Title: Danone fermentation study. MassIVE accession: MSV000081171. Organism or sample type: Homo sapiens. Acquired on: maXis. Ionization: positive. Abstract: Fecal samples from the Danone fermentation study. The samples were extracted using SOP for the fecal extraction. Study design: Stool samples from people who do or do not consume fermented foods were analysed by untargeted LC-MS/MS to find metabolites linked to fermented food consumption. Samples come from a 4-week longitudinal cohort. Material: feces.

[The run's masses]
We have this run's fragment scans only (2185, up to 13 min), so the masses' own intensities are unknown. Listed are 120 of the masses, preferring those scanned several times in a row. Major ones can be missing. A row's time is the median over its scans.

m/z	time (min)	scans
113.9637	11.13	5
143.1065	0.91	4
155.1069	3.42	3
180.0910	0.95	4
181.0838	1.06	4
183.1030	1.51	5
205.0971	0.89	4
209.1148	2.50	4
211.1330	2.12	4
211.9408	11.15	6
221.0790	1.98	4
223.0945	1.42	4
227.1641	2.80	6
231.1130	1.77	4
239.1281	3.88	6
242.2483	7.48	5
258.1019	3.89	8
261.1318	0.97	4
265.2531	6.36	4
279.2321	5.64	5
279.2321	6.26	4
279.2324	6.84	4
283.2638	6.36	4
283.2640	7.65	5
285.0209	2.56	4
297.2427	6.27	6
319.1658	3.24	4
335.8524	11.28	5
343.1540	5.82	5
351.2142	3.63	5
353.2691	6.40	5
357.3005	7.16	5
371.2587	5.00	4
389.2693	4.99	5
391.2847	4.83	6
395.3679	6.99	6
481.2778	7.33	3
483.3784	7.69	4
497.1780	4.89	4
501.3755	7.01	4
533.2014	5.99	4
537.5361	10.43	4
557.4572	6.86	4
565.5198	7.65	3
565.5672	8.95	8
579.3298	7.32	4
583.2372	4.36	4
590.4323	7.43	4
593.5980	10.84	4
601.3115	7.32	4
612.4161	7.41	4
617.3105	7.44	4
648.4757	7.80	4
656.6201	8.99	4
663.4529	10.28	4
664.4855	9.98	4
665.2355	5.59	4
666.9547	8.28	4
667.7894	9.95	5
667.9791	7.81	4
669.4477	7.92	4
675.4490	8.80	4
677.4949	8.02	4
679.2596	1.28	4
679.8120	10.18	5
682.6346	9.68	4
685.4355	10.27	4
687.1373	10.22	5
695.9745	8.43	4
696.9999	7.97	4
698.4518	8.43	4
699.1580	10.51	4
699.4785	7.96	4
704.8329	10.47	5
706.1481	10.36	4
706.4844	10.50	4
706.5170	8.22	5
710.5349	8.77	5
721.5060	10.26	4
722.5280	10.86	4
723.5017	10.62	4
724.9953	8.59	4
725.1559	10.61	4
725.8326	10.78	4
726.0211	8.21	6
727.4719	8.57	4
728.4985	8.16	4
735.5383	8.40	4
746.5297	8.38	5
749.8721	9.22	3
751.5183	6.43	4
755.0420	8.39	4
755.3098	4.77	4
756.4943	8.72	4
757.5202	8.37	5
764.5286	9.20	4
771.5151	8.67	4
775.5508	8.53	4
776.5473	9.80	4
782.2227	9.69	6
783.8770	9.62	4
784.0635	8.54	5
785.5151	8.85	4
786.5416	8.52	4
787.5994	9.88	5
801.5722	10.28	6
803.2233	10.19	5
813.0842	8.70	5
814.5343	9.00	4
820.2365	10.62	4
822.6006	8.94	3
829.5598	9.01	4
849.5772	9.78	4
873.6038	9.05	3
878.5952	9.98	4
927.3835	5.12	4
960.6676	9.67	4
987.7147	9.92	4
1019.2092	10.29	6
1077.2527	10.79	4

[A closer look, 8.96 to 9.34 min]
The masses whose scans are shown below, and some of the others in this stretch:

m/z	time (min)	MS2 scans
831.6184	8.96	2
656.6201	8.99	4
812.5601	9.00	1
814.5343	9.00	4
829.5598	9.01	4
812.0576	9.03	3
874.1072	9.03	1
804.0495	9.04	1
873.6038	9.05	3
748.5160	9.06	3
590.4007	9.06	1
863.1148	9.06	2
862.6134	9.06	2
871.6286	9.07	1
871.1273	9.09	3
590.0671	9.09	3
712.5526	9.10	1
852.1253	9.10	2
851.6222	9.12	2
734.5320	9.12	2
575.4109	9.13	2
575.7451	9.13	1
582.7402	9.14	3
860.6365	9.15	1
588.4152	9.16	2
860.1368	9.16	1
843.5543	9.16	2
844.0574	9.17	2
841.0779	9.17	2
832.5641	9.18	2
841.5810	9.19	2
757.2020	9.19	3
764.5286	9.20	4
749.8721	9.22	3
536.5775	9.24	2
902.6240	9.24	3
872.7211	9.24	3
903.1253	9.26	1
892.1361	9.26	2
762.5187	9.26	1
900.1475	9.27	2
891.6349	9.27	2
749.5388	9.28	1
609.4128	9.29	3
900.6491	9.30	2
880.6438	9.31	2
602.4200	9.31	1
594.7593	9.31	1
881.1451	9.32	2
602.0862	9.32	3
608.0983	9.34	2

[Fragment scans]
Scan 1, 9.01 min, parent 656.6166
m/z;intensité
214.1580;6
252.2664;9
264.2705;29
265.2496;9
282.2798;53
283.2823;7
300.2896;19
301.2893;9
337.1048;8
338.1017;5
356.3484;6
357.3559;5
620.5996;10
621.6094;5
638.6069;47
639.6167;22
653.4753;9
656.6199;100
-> Ion C40H82NO5+, likely [M+H]+ of C40H81NO5; structure open. Confidence 0.95. Likely class: Sphingolipids.
Assigned peaks:
- 214.1580 C15H20N+
- 282.2798 C18H36NO+
- 300.2896 C18H38NO2+
- 301.2893 C22H37+
- 620.5996 C40H78NO3+ (loss of 2 H2O)
- 638.6069 C40H80NO4+ (loss of H2O)
- 656.6199 C40H82NO5+ precursor

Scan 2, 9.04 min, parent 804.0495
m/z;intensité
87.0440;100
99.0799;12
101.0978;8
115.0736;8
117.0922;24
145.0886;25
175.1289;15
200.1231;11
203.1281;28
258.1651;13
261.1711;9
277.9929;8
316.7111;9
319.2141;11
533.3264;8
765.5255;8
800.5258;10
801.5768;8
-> By mass alone: 87.0440 C4H7O2+.

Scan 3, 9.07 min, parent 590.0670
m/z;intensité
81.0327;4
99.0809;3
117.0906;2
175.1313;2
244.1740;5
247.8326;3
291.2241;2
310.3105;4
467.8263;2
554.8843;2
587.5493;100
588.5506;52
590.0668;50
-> Likely inorganic or metal-containing ion. This scan alone may not settle the call. Confidence 0.78.

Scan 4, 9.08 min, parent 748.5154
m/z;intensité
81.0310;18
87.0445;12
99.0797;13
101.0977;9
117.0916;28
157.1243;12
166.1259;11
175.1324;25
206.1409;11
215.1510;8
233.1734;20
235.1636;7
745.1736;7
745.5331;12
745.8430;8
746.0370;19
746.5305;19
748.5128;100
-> By mass alone: 87.0445 C4H7O2+.

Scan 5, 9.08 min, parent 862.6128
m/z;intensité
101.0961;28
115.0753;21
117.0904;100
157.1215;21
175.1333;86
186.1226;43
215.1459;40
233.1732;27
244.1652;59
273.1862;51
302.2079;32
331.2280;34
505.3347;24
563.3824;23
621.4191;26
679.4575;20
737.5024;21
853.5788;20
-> By mass alone: 115.0753 C6H11O2+, 101.0961 C6H13O+.

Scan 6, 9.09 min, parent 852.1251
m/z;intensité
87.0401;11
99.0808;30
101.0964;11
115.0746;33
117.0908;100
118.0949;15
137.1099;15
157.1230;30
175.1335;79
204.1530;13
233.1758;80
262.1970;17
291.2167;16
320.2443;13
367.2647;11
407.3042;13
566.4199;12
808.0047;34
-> By mass alone: 117.0908 C6H13O2+, 101.0964 C6H13O+, 99.0808 C6H11O+.

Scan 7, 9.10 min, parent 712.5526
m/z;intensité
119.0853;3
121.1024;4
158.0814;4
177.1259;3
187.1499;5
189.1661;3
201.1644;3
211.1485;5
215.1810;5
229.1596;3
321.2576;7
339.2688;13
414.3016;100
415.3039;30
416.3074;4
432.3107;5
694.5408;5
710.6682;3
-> Ion C44H74NO6+, likely [M+H]+ of C44H73NO6; structure open. Confidence 0.94. Likely class: Steroids and steroid derivatives.
Possible structures for C44H73NO6 [M+H]+ (probability):
- CCCCCC=CCC=CCCCCCCCC(=O)OC1CCC2(C)C(CCC3C2CC(O)C2(C)C(C(C)CCC(=O)NCC(=O)O)CCC32)C1 (0.48)
- other (0.52)
Assigned peaks:
- 211.1485 C16H19+
- 321.2576 C24H33+
- 339.2688 C24H35O+
- 414.3016 C26H40NO3+
- 432.3107 C26H42NO4+
- 694.5408 C44H72NO5+ (loss of H2O)

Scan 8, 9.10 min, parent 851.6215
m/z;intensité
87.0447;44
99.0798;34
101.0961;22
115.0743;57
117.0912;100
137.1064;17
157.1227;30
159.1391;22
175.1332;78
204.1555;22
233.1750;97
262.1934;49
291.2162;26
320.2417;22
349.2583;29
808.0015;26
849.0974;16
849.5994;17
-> By mass alone: 157.1227 C9H17O2+, 117.0912 C6H13O2+, 101.0961 C6H13O+.

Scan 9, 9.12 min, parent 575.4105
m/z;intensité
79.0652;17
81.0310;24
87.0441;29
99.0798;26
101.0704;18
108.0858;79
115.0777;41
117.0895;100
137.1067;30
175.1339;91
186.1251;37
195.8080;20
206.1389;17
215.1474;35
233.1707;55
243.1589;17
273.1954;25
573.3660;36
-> By mass alone: 137.1067 C8H13N2+, 101.0704 C4H9N2O+, 87.0441 C4H7O2+.

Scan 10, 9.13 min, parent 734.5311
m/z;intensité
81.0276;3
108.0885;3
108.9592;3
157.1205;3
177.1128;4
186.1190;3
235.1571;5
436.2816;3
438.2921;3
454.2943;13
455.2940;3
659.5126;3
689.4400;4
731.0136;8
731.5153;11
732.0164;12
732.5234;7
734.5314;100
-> Elutes with scan 7, and together they fit one molecule, C44H73NO6, as [M+H]+ there and [M+Na]+ here. That would make the ion C44H73NNaO6+.

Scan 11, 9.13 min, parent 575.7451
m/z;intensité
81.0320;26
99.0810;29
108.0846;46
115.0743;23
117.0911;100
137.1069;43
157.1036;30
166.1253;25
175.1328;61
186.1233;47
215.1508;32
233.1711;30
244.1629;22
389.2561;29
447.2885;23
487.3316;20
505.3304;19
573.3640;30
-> By mass alone: 137.1069 C8H13N2+, 117.0911 C6H13O2+, 99.0810 C6H11O+.

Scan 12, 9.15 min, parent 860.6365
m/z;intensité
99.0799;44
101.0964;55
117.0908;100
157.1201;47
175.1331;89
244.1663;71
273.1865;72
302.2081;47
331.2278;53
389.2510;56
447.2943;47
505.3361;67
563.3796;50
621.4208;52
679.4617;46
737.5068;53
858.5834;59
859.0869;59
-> By mass alone: 117.0908 C6H13O2+, 101.0964 C6H13O+.

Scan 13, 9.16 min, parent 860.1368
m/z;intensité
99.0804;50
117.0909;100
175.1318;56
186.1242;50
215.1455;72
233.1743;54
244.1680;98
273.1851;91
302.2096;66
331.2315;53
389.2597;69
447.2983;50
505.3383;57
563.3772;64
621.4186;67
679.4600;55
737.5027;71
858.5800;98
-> By mass alone: 117.0909 C6H13O2+, 99.0804 C6H11O+.

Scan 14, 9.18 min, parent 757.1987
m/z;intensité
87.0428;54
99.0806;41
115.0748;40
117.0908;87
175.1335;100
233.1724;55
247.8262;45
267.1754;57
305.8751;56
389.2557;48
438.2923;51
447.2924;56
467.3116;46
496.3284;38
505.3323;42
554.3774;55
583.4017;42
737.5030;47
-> By mass alone: 117.0908 C6H13O2+, 99.0806 C6H11O+.

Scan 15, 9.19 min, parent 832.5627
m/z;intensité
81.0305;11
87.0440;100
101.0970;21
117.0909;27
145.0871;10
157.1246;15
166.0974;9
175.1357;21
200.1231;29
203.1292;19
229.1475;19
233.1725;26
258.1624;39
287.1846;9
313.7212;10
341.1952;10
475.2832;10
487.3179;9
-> By mass alone: 166.0974 C8H12N3O+, 117.0909 C6H13O2+, 87.0440 C4H7O2+.

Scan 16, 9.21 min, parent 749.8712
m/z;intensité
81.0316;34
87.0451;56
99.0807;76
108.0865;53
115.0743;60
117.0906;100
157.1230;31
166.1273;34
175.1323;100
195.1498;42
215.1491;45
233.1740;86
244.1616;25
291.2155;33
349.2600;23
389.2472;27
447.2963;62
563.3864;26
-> By mass alone: 117.0906 C6H13O2+, 99.0807 C6H11O+.

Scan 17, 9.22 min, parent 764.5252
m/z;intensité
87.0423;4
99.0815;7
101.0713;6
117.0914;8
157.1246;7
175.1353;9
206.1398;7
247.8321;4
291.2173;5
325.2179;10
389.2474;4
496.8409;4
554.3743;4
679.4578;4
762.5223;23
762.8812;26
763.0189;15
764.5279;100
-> By mass alone: 117.0914 C6H13O2+, 101.0713 C4H9N2O+.

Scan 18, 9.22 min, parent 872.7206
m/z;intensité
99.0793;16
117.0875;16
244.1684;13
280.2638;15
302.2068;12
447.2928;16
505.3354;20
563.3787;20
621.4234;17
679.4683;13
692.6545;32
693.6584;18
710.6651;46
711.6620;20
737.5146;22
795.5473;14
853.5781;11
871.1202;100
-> Tentative composition C50H98NO10+.

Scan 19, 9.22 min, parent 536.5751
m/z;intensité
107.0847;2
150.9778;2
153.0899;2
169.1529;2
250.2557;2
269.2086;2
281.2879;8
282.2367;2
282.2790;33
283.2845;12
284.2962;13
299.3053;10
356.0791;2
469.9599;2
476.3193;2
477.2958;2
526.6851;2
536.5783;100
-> Tentative composition C36H74NO+. This scan alone may not settle the call.

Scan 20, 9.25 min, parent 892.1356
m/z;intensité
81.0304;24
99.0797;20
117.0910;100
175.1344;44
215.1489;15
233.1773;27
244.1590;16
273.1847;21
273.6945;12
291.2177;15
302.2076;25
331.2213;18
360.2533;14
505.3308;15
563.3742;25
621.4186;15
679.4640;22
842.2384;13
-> By mass alone: 117.0910 C6H13O2+.

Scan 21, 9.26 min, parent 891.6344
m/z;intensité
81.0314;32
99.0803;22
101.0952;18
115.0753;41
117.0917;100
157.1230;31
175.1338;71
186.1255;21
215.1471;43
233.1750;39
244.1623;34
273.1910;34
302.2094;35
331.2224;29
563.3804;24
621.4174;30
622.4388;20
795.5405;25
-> By mass alone: 115.0753 C6H11O2+, 99.0803 C6H11O+.

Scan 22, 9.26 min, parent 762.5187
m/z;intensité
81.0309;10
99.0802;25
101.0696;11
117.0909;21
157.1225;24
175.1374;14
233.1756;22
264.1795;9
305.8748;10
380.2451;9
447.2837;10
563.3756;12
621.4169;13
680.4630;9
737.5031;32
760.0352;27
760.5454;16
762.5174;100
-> By mass alone: 157.1225 C9H17O2+, 117.0909 C6H13O2+, 99.0802 C6H11O+.

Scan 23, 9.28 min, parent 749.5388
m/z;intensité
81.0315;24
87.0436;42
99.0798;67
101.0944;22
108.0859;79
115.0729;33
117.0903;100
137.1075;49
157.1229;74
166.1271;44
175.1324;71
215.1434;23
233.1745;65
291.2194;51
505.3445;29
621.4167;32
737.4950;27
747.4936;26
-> By mass alone: 137.1075 C8H13N2+, 87.0436 C4H7O2+.

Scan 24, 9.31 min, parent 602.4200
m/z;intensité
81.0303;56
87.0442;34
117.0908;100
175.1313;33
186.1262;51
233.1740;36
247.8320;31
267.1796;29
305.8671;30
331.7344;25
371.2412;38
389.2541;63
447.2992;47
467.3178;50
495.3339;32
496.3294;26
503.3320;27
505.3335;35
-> By mass alone: 117.0908 C6H13O2+, 87.0442 C4H7O2+.

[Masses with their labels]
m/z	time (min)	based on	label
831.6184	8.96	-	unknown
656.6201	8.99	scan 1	probably C40H81NO5 [M+H]+
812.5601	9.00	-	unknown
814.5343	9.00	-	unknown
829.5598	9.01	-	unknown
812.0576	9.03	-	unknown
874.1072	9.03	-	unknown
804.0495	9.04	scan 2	unknown
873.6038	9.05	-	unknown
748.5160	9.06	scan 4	unknown
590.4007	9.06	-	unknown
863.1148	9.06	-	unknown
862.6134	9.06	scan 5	unknown
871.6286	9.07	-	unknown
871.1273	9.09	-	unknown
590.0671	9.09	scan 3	probably an inorganic or metal-containing ion
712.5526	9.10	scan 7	probably C44H73NO6 [M+H]+
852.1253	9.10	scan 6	unknown
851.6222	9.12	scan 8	unknown
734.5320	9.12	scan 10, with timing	probably [M+Na]+ of the molecule that gives 712.5526 (C44H73NO6)
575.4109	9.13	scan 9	unknown
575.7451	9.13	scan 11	unknown
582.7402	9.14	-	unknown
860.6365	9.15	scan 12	unknown
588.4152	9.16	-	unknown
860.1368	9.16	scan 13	unknown
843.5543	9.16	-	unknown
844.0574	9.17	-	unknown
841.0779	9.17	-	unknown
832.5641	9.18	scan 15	unknown
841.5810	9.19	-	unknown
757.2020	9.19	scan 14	unknown
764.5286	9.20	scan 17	unknown
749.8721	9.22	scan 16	unknown
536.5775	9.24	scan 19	tentatively C36H74NO+
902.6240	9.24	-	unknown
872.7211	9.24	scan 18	tentatively C50H98NO10+
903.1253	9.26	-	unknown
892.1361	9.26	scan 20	unknown
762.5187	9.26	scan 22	unknown
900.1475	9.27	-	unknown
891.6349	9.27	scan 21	unknown
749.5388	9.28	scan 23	unknown
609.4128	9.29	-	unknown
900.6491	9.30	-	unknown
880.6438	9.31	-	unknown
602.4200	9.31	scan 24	unknown
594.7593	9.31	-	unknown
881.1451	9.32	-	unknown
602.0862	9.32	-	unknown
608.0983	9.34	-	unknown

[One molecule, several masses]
- At 9.10 min, 2 masses probably come from one molecule, C44H73NO6: 712.5526 [M+H]+ and 734.5320 [M+Na]+.